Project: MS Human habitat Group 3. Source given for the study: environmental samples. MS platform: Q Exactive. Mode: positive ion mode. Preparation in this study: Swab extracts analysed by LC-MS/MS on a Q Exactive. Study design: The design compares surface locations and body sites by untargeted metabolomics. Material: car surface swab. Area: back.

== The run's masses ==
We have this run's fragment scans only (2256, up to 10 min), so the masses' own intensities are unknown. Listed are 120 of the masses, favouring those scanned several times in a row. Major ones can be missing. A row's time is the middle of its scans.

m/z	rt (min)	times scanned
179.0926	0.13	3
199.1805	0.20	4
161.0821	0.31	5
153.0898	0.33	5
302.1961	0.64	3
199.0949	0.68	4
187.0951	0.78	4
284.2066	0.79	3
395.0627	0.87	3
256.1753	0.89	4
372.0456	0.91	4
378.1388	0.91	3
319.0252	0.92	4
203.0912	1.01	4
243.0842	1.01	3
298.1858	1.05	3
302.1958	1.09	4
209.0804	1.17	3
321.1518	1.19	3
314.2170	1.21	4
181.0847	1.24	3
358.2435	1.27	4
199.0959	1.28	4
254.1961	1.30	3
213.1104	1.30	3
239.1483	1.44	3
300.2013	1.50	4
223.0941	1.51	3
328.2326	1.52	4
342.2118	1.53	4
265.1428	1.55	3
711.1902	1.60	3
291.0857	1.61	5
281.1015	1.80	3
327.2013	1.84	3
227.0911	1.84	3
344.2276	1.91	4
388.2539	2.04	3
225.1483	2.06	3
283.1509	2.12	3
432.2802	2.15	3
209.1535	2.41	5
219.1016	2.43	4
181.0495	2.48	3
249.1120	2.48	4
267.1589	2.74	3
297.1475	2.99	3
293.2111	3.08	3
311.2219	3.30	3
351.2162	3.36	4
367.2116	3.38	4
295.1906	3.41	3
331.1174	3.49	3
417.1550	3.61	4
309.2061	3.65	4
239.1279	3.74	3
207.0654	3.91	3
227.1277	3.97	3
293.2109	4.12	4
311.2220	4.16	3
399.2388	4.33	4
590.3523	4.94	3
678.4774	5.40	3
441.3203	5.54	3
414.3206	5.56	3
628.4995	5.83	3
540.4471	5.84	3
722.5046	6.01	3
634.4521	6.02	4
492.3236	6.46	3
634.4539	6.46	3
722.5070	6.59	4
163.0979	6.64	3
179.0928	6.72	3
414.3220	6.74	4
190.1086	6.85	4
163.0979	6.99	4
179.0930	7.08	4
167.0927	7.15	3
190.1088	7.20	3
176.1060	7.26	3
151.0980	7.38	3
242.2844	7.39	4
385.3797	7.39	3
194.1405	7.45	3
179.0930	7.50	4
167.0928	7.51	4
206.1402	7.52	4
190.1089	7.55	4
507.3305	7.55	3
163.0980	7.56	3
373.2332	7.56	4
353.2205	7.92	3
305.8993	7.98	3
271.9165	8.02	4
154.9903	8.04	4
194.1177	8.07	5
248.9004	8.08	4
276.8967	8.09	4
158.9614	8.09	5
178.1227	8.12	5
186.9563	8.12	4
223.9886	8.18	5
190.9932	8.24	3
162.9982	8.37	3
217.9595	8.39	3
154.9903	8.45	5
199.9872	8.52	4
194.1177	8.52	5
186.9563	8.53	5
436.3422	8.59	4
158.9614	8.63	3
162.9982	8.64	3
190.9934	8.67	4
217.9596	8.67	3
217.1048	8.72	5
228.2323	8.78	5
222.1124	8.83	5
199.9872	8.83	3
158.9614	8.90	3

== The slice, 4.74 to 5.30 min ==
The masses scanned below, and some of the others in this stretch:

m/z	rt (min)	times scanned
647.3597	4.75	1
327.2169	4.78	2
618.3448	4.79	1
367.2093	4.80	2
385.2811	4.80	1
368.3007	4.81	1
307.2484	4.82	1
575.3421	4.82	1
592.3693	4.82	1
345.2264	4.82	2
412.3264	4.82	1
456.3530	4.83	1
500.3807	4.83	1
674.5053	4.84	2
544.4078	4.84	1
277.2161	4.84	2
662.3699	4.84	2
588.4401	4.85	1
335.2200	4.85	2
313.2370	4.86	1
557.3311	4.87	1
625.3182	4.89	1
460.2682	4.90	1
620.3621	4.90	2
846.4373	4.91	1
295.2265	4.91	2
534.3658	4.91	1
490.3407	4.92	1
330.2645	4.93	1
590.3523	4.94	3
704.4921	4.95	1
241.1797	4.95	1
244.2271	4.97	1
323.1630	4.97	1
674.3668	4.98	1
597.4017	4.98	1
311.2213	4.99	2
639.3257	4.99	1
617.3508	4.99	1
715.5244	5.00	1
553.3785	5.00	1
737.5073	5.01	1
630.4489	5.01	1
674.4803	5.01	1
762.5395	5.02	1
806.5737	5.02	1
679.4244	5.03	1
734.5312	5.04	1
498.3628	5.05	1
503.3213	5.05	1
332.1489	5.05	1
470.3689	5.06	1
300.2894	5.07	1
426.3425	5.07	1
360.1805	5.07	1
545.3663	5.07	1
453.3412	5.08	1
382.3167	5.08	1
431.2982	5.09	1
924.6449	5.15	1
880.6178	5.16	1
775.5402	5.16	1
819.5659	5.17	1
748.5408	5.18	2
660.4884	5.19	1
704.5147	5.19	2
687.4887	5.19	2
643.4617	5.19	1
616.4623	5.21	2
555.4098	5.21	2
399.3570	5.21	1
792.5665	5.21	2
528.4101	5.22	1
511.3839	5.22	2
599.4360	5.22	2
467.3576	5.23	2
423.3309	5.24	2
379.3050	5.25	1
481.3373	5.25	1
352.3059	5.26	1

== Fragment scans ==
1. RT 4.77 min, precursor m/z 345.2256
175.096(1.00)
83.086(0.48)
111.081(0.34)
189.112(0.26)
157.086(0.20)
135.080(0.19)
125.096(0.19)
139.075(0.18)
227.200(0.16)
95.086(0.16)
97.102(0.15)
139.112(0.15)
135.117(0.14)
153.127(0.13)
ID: C18H33O6+; most likely C18H32O6 as [M+H]+. No structure assigned.
Ranked candidates for C18H32O6 [M+H]+: O=C(O)CCCCCCCCCOC(=O)CCCCCCC(=O)O (in silico) (10%); not listed (90%)
Peaks: 227.200 = C14H27O2+ loss of C4H6O4; 189.112 = C9H17O4+ loss of C9H16O2; 175.096 = C8H15O4+ loss of C10H18O2; 157.086 = C8H13O3+ loss of C10H20O3; 153.127 = C10H17O+ loss of C8H16O5; 139.112 = C9H15O+; 139.075 = C8H11O2+; 135.117 = C10H15+; 125.096 = C8H13O+; 111.081 = C7H11O+; 97.102 = C7H13+; 95.086 = C7H11+; 83.086 = C6H11+

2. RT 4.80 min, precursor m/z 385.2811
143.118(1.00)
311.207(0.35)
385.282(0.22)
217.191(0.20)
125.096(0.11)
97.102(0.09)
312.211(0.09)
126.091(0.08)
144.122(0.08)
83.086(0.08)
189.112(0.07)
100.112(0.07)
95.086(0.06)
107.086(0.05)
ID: By mass alone: 143.118 C7H15N2O+, 126.091 C7H12NO+, 125.096 C8H13O+, 107.086 C8H11+, 100.112 C6H14N+, 97.102 C7H13+, 95.086 C7H11+, 83.086 C6H11+. Formula candidates: C19H37N4O4+ 0.35. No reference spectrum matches.

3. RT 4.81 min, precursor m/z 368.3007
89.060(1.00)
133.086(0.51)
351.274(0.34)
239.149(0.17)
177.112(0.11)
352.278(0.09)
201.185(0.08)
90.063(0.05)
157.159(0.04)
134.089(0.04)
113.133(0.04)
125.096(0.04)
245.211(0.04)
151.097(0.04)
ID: C18H42NO6+; most likely C18H38O6 as [M+NH4]+. No structure assigned.
Ranked candidates for C18H38O6 [M+NH4]+: 3,6,9,12,15-Pentaoxatricosan-1-ol, CCCCCCCCOCCOCCOCCOCCOCCO (29%); CCC(C)CCCCOCCOCCOCCOCCOCCO (11%); not listed (60%)
Peaks: 351.274 = C18H39O6+ loss of NH3; 239.149 = C10H23O6+ loss of C8H19N; 201.185 = C12H25O2+; 157.159 = C10H21O+; 89.060 = C4H9O2+

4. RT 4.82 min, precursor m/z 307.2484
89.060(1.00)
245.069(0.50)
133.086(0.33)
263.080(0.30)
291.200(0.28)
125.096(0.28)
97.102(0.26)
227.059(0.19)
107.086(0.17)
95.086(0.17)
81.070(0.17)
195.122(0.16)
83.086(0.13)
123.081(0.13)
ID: C16H35O5+; most likely C16H34O5 as [M+H]+. No structure assigned.
Ranked candidates for C16H34O5 [M+H]+: CCCCCCCCOCCOCCOCCOCCO (34%); not listed (66%)
Peaks: 195.122 = C8H19O5+ loss of C8H16; 125.096 = C8H13O+; 123.081 = C8H11O+; 107.086 = C8H11+; 97.102 = C7H13+; 95.086 = C7H11+; 89.060 = C4H9O2+; 83.086 = C6H11+; 81.070 = C6H9+

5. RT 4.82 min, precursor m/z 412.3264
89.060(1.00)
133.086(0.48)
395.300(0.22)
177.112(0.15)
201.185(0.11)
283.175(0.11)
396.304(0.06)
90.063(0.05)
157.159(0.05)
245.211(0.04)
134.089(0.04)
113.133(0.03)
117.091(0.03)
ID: C20H46NO7+; most likely C20H42O7 as [M+NH4]+. No structure assigned.
Ranked candidates for C20H42O7 [M+NH4]+: CCCCCCCCOCCOCCOCCOCCOCCOCCO (38%); CCCCC(CC)COCCOCCOCCOCCOCCOCCO (4%); not listed (58%)
Peaks: 395.300 = C20H43O7+ loss of NH3; 283.175 = C12H27O7+ loss of C8H19N; 201.185 = C12H25O2+; 157.159 = C10H21O+; 89.060 = C4H9O2+

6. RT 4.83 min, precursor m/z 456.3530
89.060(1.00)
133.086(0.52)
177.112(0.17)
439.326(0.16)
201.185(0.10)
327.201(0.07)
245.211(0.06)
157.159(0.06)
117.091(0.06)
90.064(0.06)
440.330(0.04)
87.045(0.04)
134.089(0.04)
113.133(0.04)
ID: [M+NH4]+ of C22H46O8; best candidate, uncertain: CCCCCCCCOCCOCCOCCOCCOCCOCCOCCO.
Ranked candidates for C22H46O8 [M+NH4]+: CCCCCCCCOCCOCCOCCOCCOCCOCCOCCO (50%); CCCCC(CC)COCCOCCOCCOCCOCCOCCOCCO (7%); not listed (43%)
Peaks: 439.326 = C22H47O8+ loss of NH3; 327.201 = C14H31O8+ loss of C8H19N; 245.211 = C14H29O3+; 201.185 = C12H25O2+; 157.159 = C10H21O+; 117.091 = C6H13O2+; 89.060 = C4H9O2+; 87.045 = C4H7O2+

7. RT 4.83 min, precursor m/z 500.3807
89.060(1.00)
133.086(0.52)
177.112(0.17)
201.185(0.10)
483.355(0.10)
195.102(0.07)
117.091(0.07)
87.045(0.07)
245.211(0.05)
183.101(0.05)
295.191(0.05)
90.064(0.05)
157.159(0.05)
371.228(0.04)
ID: C24H54NO9+; most likely C24H50O9 as [M+NH4]+. No structure assigned. Class: Organooxygen compounds.
Ranked candidates for C24H50O9 [M+NH4]+: CCCCCCCCOCCOCCOCCOCCOCCOCCOCCOCCO (37%); not listed (63%)
Peaks: 483.355 = C24H51O9+ loss of NH3; 371.228 = C16H35O9+ loss of C8H19N; 245.211 = C14H29O3+; 201.185 = C12H25O2+; 195.102 = C11H15O3+; 183.101 = C10H15O3+; 157.159 = C10H21O+; 117.091 = C6H13O2+; 89.060 = C4H9O2+; 87.045 = C4H7O2+

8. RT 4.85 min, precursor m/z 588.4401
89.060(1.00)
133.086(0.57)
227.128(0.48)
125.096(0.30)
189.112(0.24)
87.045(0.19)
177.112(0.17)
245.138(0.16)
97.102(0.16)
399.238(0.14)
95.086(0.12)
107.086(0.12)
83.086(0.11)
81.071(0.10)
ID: By mass alone: 125.096 C8H13O+, 107.086 C8H11+, 97.102 C7H13+, 95.086 C7H11+, 89.060 C4H9O2+, 87.045 C4H7O2+, 83.086 C6H11+, 81.071 C6H9+. No confident formula. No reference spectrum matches.

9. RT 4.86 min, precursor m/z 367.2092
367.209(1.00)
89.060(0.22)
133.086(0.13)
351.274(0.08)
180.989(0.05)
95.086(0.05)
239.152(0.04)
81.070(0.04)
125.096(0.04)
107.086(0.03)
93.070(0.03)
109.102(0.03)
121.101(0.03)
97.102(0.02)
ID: Appears at about the same time as scan 1, and together they fit one molecule, C18H32O6, as [M+H]+ there and [M+Na]+ here. That would make the ion C18H32NaO6+.
Peaks: 367.209 = C18H32NaO6+ (precursor); 125.096 = C8H13O+; 121.101 = C9H13+; 109.102 = C8H13+; 107.086 = C8H11+; 97.102 = C7H13+; 95.086 = C7H11+; 93.070 = C7H9+; 89.060 = C4H9O2+; 81.070 = C6H9+

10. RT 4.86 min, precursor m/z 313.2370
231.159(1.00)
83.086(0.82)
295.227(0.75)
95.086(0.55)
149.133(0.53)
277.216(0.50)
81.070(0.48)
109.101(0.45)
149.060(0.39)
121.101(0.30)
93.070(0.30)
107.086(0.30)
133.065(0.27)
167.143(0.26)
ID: Ion formula C18H33O4+; adduct and structure open.
Ranked candidates for C18H32O4 [M+H]+: CCC=CCCOC(=O)CCCCCCCCCCC(=O)O (in silico) (12%); 1,6-dioxacycloicosane-7,20-dione, O=C1CCCCCCCCCCCCC(=O)OCCCCO1 (4%); 1,8-dioxacycloicosane-9,20-dione, O=C1CCCCCCCCCCC(=O)OCCCCCCO1 (3%); not listed (81%)
Peaks: 295.227 = C18H31O3+ loss of H2O; 277.216 = C18H29O2+ loss of 2 H2O; 231.159 = C12H23O4+ loss of C6H10; 167.143 = C11H19O+ loss of C7H14O3; 149.133 = C11H17+ loss of C7H16O4; 149.060 = C9H9O2+; 133.065 = C9H9O+; 121.101 = C9H13+ loss of C9H20O4; 109.101 = C8H13+; 107.086 = C8H11+; 95.086 = C7H11+; 93.070 = C7H9+; 83.086 = C6H11+; 81.070 = C6H9+

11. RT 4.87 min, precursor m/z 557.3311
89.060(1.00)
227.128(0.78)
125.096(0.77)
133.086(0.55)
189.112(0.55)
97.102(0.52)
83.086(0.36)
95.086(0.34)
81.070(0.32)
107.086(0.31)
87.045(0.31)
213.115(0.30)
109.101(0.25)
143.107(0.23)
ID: Ion formula C29H49O10+; adduct and structure open. This ion alone may not settle the call.
Peaks: 227.128 = C12H19O4+; 189.112 = C9H17O4+; 143.107 = C8H15O2+; 125.096 = C8H13O+; 109.101 = C8H13+; 107.086 = C8H11+; 97.102 = C7H13+; 95.086 = C7H11+; 89.060 = C4H9O2+; 87.045 = C4H7O2+; 83.086 = C6H11+; 81.070 = C6H9+

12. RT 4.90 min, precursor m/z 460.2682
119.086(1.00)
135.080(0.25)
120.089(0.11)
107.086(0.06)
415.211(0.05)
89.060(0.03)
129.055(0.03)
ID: By mass alone: 119.086 C9H11+, 107.086 C8H11+. No confident formula. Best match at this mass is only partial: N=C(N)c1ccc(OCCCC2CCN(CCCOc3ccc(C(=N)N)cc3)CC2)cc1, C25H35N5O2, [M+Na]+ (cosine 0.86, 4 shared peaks).

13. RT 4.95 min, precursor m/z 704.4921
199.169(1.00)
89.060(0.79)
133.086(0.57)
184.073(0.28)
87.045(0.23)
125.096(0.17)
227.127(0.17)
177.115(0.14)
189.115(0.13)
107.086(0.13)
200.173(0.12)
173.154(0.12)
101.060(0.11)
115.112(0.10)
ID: By mass alone: 125.096 C8H13O+, 115.112 C7H15O+, 107.086 C8H11+, 101.060 C5H9O2+, 89.060 C4H9O2+, 87.045 C4H7O2+. Formula candidates: C37H70NO11+ 0.20. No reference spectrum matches.

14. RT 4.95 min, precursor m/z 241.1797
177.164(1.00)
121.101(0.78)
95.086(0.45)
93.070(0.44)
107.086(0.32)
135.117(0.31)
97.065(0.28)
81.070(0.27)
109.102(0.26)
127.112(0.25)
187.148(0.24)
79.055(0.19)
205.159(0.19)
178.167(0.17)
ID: Ion formula C14H25O3+; adduct and structure open.
Peaks: 205.159 = C14H21O+ loss of 2 H2O; 187.148 = C14H19+ loss of 3 H2O; 177.164 = C13H21+ loss of CH2O2 + H2O; 135.117 = C10H15+ loss of C4H10O3; 127.112 = C8H15O+ loss of C6H10O2; 121.101 = C9H13+ loss of C5H12O3; 109.102 = C8H13+ loss of C6H12O3; 107.086 = C8H11+ loss of C6H14O3; 97.065 = C6H9O+ loss of C8H16O2; 95.086 = C7H11+ loss of C7H14O3; 93.070 = C7H9+ loss of C7H16O3; 81.070 = C6H9+ loss of C8H16O3; 79.055 = C6H7+ loss of C8H18O3

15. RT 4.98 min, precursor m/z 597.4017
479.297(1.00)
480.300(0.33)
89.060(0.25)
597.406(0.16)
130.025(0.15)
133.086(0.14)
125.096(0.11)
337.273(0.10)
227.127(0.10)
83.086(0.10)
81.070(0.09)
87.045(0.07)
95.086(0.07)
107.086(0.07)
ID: By mass alone: 125.096 C8H13O+, 107.086 C8H11+, 95.086 C7H11+, 89.060 C4H9O2+, 87.045 C4H7O2+, 83.086 C6H11+, 81.070 C6H9+. No confident formula. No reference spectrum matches.

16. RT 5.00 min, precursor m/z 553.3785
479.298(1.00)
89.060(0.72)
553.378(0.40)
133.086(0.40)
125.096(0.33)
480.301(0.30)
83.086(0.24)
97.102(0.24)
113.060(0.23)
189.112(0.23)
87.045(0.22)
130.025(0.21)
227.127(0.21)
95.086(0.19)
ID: By mass alone: 125.096 C8H13O+, 113.060 C6H9O2+, 97.102 C7H13+, 95.086 C7H11+, 89.060 C4H9O2+, 87.045 C4H7O2+, 83.086 C6H11+. No confident formula. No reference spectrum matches.

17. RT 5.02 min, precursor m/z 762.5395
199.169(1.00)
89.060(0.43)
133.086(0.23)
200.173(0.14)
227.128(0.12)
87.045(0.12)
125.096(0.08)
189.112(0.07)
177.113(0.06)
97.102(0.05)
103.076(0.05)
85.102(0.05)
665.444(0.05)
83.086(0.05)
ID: By mass alone: 125.096 C8H13O+, 103.076 C5H11O2+, 97.102 C7H13+, 89.060 C4H9O2+, 87.045 C4H7O2+, 85.102 C6H13+. No confident formula. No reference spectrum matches.

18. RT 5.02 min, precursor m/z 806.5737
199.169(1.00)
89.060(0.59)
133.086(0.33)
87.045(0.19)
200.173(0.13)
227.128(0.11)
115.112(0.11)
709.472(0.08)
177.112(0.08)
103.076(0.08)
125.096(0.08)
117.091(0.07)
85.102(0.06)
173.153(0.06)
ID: By mass alone: 125.096 C8H13O+, 117.091 C6H13O2+, 115.112 C7H15O+, 103.076 C5H11O2+, 89.060 C4H9O2+, 87.045 C4H7O2+, 85.102 C6H13+. No confident formula. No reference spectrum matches.

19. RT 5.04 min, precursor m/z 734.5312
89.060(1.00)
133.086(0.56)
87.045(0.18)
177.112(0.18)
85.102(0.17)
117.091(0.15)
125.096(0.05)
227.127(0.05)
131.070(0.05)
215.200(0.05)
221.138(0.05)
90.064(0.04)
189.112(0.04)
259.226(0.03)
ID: By mass alone: 125.096 C8H13O+, 117.091 C6H13O2+, 89.060 C4H9O2+, 87.045 C4H7O2+, 85.102 C6H13+. Formula candidates: C39H77NO9P+ 0.46. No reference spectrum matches.

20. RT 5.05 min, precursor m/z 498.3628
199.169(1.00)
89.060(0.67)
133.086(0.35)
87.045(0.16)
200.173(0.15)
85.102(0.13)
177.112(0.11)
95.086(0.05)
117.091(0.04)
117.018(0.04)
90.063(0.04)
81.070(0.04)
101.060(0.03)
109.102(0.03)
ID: [M+NH4]+ of C24H48O9; best candidate, uncertain: CCCCCCCCCC(=O)OCCOCCOCCOCCOCCOCCOCCO. Class: Fatty Acyls.
Ranked candidates for C24H48O9 [M+NH4]+: CCCCCCCCCC(=O)OCCOCCOCCOCCOCCOCCOCCO (68%); not listed (32%)
Peaks: 199.169 = C12H23O2+; 95.086 = C7H11+; 89.060 = C4H9O2+; 87.045 = C4H7O2+; 85.102 = C6H13+

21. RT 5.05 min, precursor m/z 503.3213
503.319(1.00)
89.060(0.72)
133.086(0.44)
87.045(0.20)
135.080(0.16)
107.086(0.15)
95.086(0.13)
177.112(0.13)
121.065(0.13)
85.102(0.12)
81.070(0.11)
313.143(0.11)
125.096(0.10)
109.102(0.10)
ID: C24H48NaO9+; most likely C24H48O9 as [M+Na]+. No structure assigned. This ion alone may not settle the call.
Peaks: 503.319 = C24H48NaO9+ (precursor); 125.096 = C8H13O+; 121.065 = C8H9O+; 109.102 = C8H13+; 107.086 = C8H11+; 95.086 = C7H11+; 89.060 = C4H9O2+; 87.045 = C4H7O2+; 85.102 = C6H13+; 81.070 = C6H9+

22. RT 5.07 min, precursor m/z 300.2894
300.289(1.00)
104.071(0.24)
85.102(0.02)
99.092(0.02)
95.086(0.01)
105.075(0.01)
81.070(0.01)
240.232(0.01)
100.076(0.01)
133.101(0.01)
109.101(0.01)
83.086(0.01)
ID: Ion formula C18H38NO2+; adduct and structure open.
Peaks: 300.289 = C18H38NO2+ (precursor); 240.232 = C15H30NO+ loss of C3H8O; 104.071 = C4H10NO2+ loss of C14H28; 100.076 = C5H10NO+; 95.086 = C7H11+; 85.102 = C6H13+; 81.070 = C6H9+

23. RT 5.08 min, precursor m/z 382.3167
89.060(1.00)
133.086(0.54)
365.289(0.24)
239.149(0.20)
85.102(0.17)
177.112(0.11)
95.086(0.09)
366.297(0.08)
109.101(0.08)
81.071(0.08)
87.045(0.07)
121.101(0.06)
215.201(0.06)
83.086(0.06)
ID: [M+NH4]+ of C19H40O6; a weak lead is 3,6,9,12,15-Pentaoxatetracosan-1-ol, CCCCCCCCCOCCOCCOCCOCCOCCO or something close to it.
Ranked candidates for C19H40O6 [M+NH4]+: 3,6,9,12,15-Pentaoxatetracosan-1-ol, CCCCCCCCCOCCOCCOCCOCCOCCO (32%); not listed (68%)
Peaks: 365.289 = C19H41O6+ loss of NH3; 239.149 = C10H23O6+ loss of C9H21N; 121.101 = C9H13+; 109.101 = C8H13+; 95.086 = C7H11+; 89.060 = C4H9O2+; 87.045 = C4H7O2+; 85.102 = C6H13+; 83.086 = C6H11+; 81.071 = C6H9+

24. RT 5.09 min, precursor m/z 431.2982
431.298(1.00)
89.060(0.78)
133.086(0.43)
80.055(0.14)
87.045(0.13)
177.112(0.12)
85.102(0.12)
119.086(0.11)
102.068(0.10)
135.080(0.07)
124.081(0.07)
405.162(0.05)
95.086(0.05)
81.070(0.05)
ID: Ion formula probably C21H44NaO7+. This ion alone may not settle the call.
Peaks: 431.298 = C21H44NaO7+ (precursor); 119.086 = C9H11+; 95.086 = C7H11+; 89.060 = C4H9O2+; 87.045 = C4H7O2+; 85.102 = C6H13+; 81.070 = C6H9+

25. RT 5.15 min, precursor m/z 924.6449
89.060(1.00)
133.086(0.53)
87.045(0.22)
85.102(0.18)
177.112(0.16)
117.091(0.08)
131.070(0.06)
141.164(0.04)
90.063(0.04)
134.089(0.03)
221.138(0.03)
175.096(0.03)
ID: [M+NH4]+ of C44H90O18; a weak lead is CCCCCCCCCCOCCOCCOCCOCCOCCOCCOCCOCCOCCOCCOCCOCCOCCOCCOCCOCCOCCO or something close to it.
Ranked candidates for C44H90O18 [M+NH4]+: CCCCCCCCCCOCCOCCOCCOCCOCCOCCOCCOCCOCCOCCOCCOCCOCCOCCOCCOCCOCCO (41%); not listed (59%)
Peaks: 141.164 = C10H21+; 131.070 = C6H11O3+; 117.091 = C6H13O2+; 89.060 = C4H9O2+; 87.045 = C4H7O2+; 85.102 = C6H13+

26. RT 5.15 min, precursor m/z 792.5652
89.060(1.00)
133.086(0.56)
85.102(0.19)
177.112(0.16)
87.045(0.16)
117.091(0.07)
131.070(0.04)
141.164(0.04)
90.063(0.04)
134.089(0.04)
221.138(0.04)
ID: [M+NH4]+ of C38H78O15; a weak lead is CCCCCCCCCCOCCOCCOCCOCCOCCOCCOCCOCCOCCOCCOCCOCCOCCOCCO or something close to it.
Peaks: 141.164 = C10H21+; 131.070 = C6H11O3+; 117.091 = C6H13O2+; 89.060 = C4H9O2+; 87.045 = C4H7O2+; 85.102 = C6H13+

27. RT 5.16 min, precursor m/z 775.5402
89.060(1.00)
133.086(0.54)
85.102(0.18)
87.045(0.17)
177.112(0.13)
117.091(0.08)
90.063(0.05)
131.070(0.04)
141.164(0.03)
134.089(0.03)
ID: Elutes with scan 26, and the two masses fit one molecule, C38H78O15, as [M+NH4]+ there and [M+H]+ here. The ion is then C38H79O15+.
Peaks: 131.070 = C6H11O3+; 117.091 = C6H13O2+; 89.060 = C4H9O2+; 87.045 = C4H7O2+; 85.102 = C6H13+

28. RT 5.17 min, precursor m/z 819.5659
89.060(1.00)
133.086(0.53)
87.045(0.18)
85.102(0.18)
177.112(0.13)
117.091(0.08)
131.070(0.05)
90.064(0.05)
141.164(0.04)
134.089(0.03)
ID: Ion formula probably C40H83O16+.
Peaks: 131.070 = C6H11O3+; 117.091 = C6H13O2+; 89.060 = C4H9O2+; 87.045 = C4H7O2+; 85.102 = C6H13+

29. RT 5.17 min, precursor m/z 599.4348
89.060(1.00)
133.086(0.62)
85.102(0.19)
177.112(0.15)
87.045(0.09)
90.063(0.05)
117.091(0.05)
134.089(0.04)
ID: [M+H]+ of C30H62O11; a weak lead is CCCCCCCCCCOCCOCCOCCOCCOCCOCCOCCOCCOCCOCCO or something close to it.
Peaks: 117.091 = C6H13O2+; 89.060 = C4H9O2+; 87.045 = C4H7O2+; 85.102 = C6H13+

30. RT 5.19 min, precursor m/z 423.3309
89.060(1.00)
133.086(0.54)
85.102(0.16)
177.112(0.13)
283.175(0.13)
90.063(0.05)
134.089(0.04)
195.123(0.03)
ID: [M+H]+ of C22H46O7; a weak lead is CCCCCCCCCCOCCOCCOCCOCCOCCOCCO or something close to it. Class: Organooxygen compounds.
Peaks: 283.175 = C12H27O7+ loss of C10H20; 89.060 = C4H9O2+; 85.102 = C6H13+

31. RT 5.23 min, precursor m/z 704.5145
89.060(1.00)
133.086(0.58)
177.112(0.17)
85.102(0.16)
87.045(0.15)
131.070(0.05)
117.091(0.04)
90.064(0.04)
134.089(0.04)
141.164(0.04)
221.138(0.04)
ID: [M+NH4]+ of C34H70O13; a weak lead is CCCCCCCCCCOCCOCCOCCOCCOCCOCCOCCOCCOCCOCCOCCOCCO or something close to it. Class: Organooxygen compounds.
Peaks: 131.070 = C6H11O3+; 117.091 = C6H13O2+; 89.060 = C4H9O2+; 87.045 = C4H7O2+; 85.102 = C6H13+

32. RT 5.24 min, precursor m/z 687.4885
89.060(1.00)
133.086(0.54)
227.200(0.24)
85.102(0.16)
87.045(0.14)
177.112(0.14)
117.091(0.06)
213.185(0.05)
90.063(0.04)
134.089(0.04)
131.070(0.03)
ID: Comes out with scan 31, and together they fit one molecule, C34H70O13, as [M+NH4]+ there and [M+H]+ here. [M+H]+ of C34H70O13; a weak lead is CCCCCCCCCCOCCOCCOCCOCCOCCOCCOCCOCCOCCOCCOCCOCCO or something close to it.
Peaks: 227.200 = C14H27O2+; 213.185 = C13H25O2+; 117.091 = C6H13O2+; 89.060 = C4H9O2+; 87.045 = C4H7O2+; 85.102 = C6H13+

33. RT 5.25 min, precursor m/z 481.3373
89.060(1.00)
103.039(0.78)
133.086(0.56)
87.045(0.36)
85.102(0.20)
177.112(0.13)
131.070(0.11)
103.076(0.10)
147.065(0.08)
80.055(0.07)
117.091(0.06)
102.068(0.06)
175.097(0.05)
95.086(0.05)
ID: Formula candidates: C24H49O9+ 0.84. The first would be C24H48O9 as [M+H]+. Assuming C24H49O9+: fragments: 175.097 C8H15O4+, 147.065 C6H11O4+, 131.070 C6H11O3+, 117.091 C6H13O2+, 103.076 C5H11O2+, 103.039 C4H7O3+, 95.086 C7H11+, 89.060 C4H9O2+, 87.045 C4H7O2+, 85.102 C6H13+. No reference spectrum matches.

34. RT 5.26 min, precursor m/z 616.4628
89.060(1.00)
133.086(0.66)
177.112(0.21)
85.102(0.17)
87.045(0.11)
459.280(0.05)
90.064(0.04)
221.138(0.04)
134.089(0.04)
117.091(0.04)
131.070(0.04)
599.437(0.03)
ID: Comes out with scan 29, and together they fit one molecule, C30H62O11, as [M+H]+ there and [M+NH4]+ here. [M+NH4]+ of C30H62O11; a weak lead is CCCCCCCCCCOCCOCCOCCOCCOCCOCCOCCOCCOCCOCCO or something close to it. Class: Organooxygen compounds.
Peaks: 459.280 = C20H43O11+ loss of C10H23N; 221.138 = C10H21O5+; 89.060 = C4H9O2+; 87.045 = C4H7O2+; 85.102 = C6H13+

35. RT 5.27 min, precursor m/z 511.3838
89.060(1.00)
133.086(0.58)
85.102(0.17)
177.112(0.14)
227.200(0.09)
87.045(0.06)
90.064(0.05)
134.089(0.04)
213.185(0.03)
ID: [M+H]+ of C26H54O9; a weak lead is CCCCCCCCCCOCCOCCOCCOCCOCCOCCOCCOCCO or something close to it.
Peaks: 227.200 = C14H27O2+; 89.060 = C4H9O2+; 87.045 = C4H7O2+; 85.102 = C6H13+

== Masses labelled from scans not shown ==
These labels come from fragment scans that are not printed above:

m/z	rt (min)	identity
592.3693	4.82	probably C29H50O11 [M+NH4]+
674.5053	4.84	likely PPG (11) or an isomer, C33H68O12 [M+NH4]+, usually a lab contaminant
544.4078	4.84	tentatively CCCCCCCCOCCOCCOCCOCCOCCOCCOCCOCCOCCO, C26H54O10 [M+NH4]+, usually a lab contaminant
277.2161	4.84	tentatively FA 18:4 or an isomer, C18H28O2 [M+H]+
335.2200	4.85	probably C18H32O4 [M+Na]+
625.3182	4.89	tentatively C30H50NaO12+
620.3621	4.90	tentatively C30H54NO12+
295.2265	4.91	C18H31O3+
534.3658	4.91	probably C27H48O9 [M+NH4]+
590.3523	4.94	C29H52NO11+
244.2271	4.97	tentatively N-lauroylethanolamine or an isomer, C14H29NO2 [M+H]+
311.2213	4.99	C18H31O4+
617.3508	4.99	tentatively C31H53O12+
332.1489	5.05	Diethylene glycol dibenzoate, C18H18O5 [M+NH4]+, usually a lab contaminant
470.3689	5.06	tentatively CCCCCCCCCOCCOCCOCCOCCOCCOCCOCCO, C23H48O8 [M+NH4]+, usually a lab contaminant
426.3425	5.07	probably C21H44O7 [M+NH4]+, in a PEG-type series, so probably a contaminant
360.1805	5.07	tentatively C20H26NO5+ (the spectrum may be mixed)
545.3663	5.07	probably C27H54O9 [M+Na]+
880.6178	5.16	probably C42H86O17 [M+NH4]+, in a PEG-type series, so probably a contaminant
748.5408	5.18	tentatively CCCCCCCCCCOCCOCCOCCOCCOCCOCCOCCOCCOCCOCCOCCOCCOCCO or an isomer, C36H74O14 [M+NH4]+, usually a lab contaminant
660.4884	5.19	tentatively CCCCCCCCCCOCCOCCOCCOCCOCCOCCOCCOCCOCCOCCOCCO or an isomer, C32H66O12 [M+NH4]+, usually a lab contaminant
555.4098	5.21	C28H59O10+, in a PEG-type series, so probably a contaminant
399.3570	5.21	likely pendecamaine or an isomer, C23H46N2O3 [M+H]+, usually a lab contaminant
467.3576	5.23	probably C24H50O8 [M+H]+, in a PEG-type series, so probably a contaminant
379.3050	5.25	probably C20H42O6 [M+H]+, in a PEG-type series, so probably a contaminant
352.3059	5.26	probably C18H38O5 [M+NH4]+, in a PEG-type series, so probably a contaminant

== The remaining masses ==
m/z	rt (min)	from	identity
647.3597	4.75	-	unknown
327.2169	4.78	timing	probably [M+H-H2O]+ of the molecule that gives 345.2264 (C18H32O6)
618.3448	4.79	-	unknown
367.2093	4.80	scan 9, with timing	probably [M+Na]+ of the molecule that gives 345.2264 (C18H32O6)
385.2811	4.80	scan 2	unknown
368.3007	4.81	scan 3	probably C18H38O6 [M+NH4]+, in a PEG-type series, so probably a contaminant
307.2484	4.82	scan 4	probably C16H34O5 [M+H]+
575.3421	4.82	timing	probably [M+H]+ of the molecule that gives 592.3693 (C29H50O11)
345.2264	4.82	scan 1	probably C18H32O6 [M+H]+
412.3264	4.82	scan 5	probably C20H42O7 [M+NH4]+, in a PEG-type series, so probably a contaminant
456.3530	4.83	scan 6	tentatively CCCCCCCCOCCOCCOCCOCCOCCOCCOCCO, C22H46O8 [M+NH4]+, usually a lab contaminant
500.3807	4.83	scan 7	probably C24H50O9 [M+NH4]+, in a PEG-type series, so probably a contaminant
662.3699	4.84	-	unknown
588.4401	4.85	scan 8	unknown
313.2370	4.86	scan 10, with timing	probably [M+H]+ of the molecule that gives 335.2200 (C18H32O4)
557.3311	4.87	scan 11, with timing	probably [M+H-H2O]+ of the molecule that gives 592.3693 (C29H50O11)
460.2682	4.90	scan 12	unknown
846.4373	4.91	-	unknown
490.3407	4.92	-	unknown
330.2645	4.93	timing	probably [M+NH4]+ of the molecule that gives 335.2200 (C18H32O4)
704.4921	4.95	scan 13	unknown
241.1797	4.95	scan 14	C14H25O3+
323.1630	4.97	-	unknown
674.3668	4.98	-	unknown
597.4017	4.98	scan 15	unknown
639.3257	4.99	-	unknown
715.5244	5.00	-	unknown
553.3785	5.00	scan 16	unknown
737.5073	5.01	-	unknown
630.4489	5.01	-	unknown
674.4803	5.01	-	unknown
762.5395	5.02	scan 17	unknown
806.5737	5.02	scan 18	unknown
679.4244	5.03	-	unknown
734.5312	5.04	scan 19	unknown
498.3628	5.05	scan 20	tentatively CCCCCCCCCC(=O)OCCOCCOCCOCCOCCOCCOCCO, C24H48O9 [M+NH4]+, usually a lab contaminant
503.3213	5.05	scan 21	probably C24H48O9 [M+Na]+
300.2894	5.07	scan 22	C18H38NO2+
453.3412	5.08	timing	probably [M+H]+ of the molecule that gives 470.3689 (tentatively CCCCCCCCCOCCOCCOCCOCCOCCOCCOCCO), usually a lab contaminant
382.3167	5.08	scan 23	tentatively 3,6,9,12,15-Pentaoxatetracosan-1-ol or an isomer, C19H40O6 [M+NH4]+, usually a lab contaminant
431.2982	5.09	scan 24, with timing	probably [M+Na]+ of the molecule that gives 426.3425 (C21H44O7), in a PEG-type series, so probably a contaminant
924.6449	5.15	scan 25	tentatively CCCCCCCCCCOCCOCCOCCOCCOCCOCCOCCOCCOCCOCCOCCOCCOCCOCCOCCOCCOCCO or an isomer, C44H90O18 [M+NH4]+, usually a lab contaminant
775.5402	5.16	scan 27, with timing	probably [M+H]+ of the molecule that gives 792.5665 (C38H78O15), usually a lab contaminant
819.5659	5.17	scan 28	tentatively C40H83O16+, in a PEG-type series, so probably a contaminant
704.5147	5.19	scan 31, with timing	probably [M+NH4]+ of the molecule that gives 687.4887 (C34H70O13), usually a lab contaminant
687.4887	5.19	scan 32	tentatively CCCCCCCCCCOCCOCCOCCOCCOCCOCCOCCOCCOCCOCCOCCOCCO or an isomer, C34H70O13 [M+H]+, usually a lab contaminant
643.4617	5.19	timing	probably [M+H]+ of the molecule that gives 660.4884 (tentatively CCCCCCCCCCOCCOCCOCCOCCOCCOCCOCCOCCOCCOCCOCCO or an isomer), usually a lab contaminant
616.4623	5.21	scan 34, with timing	probably [M+NH4]+ of the molecule that gives 599.4360 (tentatively CCCCCCCCCCOCCOCCOCCOCCOCCOCCOCCOCCOCCOCCO or an isomer), usually a lab contaminant
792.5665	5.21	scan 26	tentatively CCCCCCCCCCOCCOCCOCCOCCOCCOCCOCCOCCOCCOCCOCCOCCOCCOCCO or an isomer, C38H78O15 [M+NH4]+, usually a lab contaminant
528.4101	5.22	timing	probably [M+NH4]+ of the molecule that gives 511.3839 (tentatively CCCCCCCCCCOCCOCCOCCOCCOCCOCCOCCOCCO or an isomer), usually a lab contaminant
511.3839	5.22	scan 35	tentatively CCCCCCCCCCOCCOCCOCCOCCOCCOCCOCCOCCO or an isomer, C26H54O9 [M+H]+, usually a lab contaminant
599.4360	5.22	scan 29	tentatively CCCCCCCCCCOCCOCCOCCOCCOCCOCCOCCOCCOCCOCCO or an isomer, C30H62O11 [M+H]+, usually a lab contaminant
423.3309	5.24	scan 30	tentatively CCCCCCCCCCOCCOCCOCCOCCOCCOCCO or an isomer, C22H46O7 [M+H]+, usually a lab contaminant
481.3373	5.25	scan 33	unknown

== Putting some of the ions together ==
- At 4.82 min, 3 masses probably come from one molecule, C29H50O11: 592.3693 [M+NH4]+, 575.3421 [M+H]+ and 557.3311 [M+H-H2O]+.
- At 4.82 min, 3 masses probably come from one molecule, C18H32O6: 345.2264 [M+H]+, 367.2093 [M+Na]+ and 327.2169 [M+H-H2O]+.
- At 4.85 min, 3 masses probably come from one molecule, C18H32O4: 335.2200 [M+Na]+, 313.2370 [M+H]+ and 330.2645 [M+NH4]+.
- At 5.06 min, 2 masses probably come from one molecule, tentatively CCCCCCCCCOCCOCCOCCOCCOCCOCCOCCO (C23H48O8), usually a lab contaminant: 470.3689 [M+NH4]+ and 453.3412 [M+H]+.
- At 5.07 min, 2 masses probably come from one molecule, C21H44O7, in a PEG-type series, so probably a contaminant: 426.3425 [M+NH4]+ and 431.2982 [M+Na]+.
- At 5.19 min, 2 masses probably come from one molecule, tentatively CCCCCCCCCCOCCOCCOCCOCCOCCOCCOCCOCCOCCOCCOCCO or an isomer (C32H66O12), usually a lab contaminant: 660.4884 [M+NH4]+ and 643.4617 [M+H]+.
- At 5.19 min, 2 masses probably come from one molecule, tentatively CCCCCCCCCCOCCOCCOCCOCCOCCOCCOCCOCCOCCOCCOCCOCCO or an isomer (C34H70O13), usually a lab contaminant: 687.4887 [M+H]+ and 704.5147 [M+NH4]+.
- At 5.21 min, 2 masses probably come from one molecule, tentatively CCCCCCCCCCOCCOCCOCCOCCOCCOCCOCCOCCOCCOCCOCCOCCOCCOCCO or an isomer (C38H78O15), usually a lab contaminant: 792.5665 [M+NH4]+ and 775.5402 [M+H]+.
- At 5.22 min, 2 masses probably come from one molecule, tentatively CCCCCCCCCCOCCOCCOCCOCCOCCOCCOCCOCCO or an isomer (C26H54O9), usually a lab contaminant: 511.3839 [M+H]+ and 528.4101 [M+NH4]+.
- At 5.22 min, 2 masses probably come from one molecule, tentatively CCCCCCCCCCOCCOCCOCCOCCOCCOCCOCCOCCOCCOCCO or an isomer (C30H62O11), usually a lab contaminant: 599.4360 [M+H]+ and 616.4623 [M+NH4]+.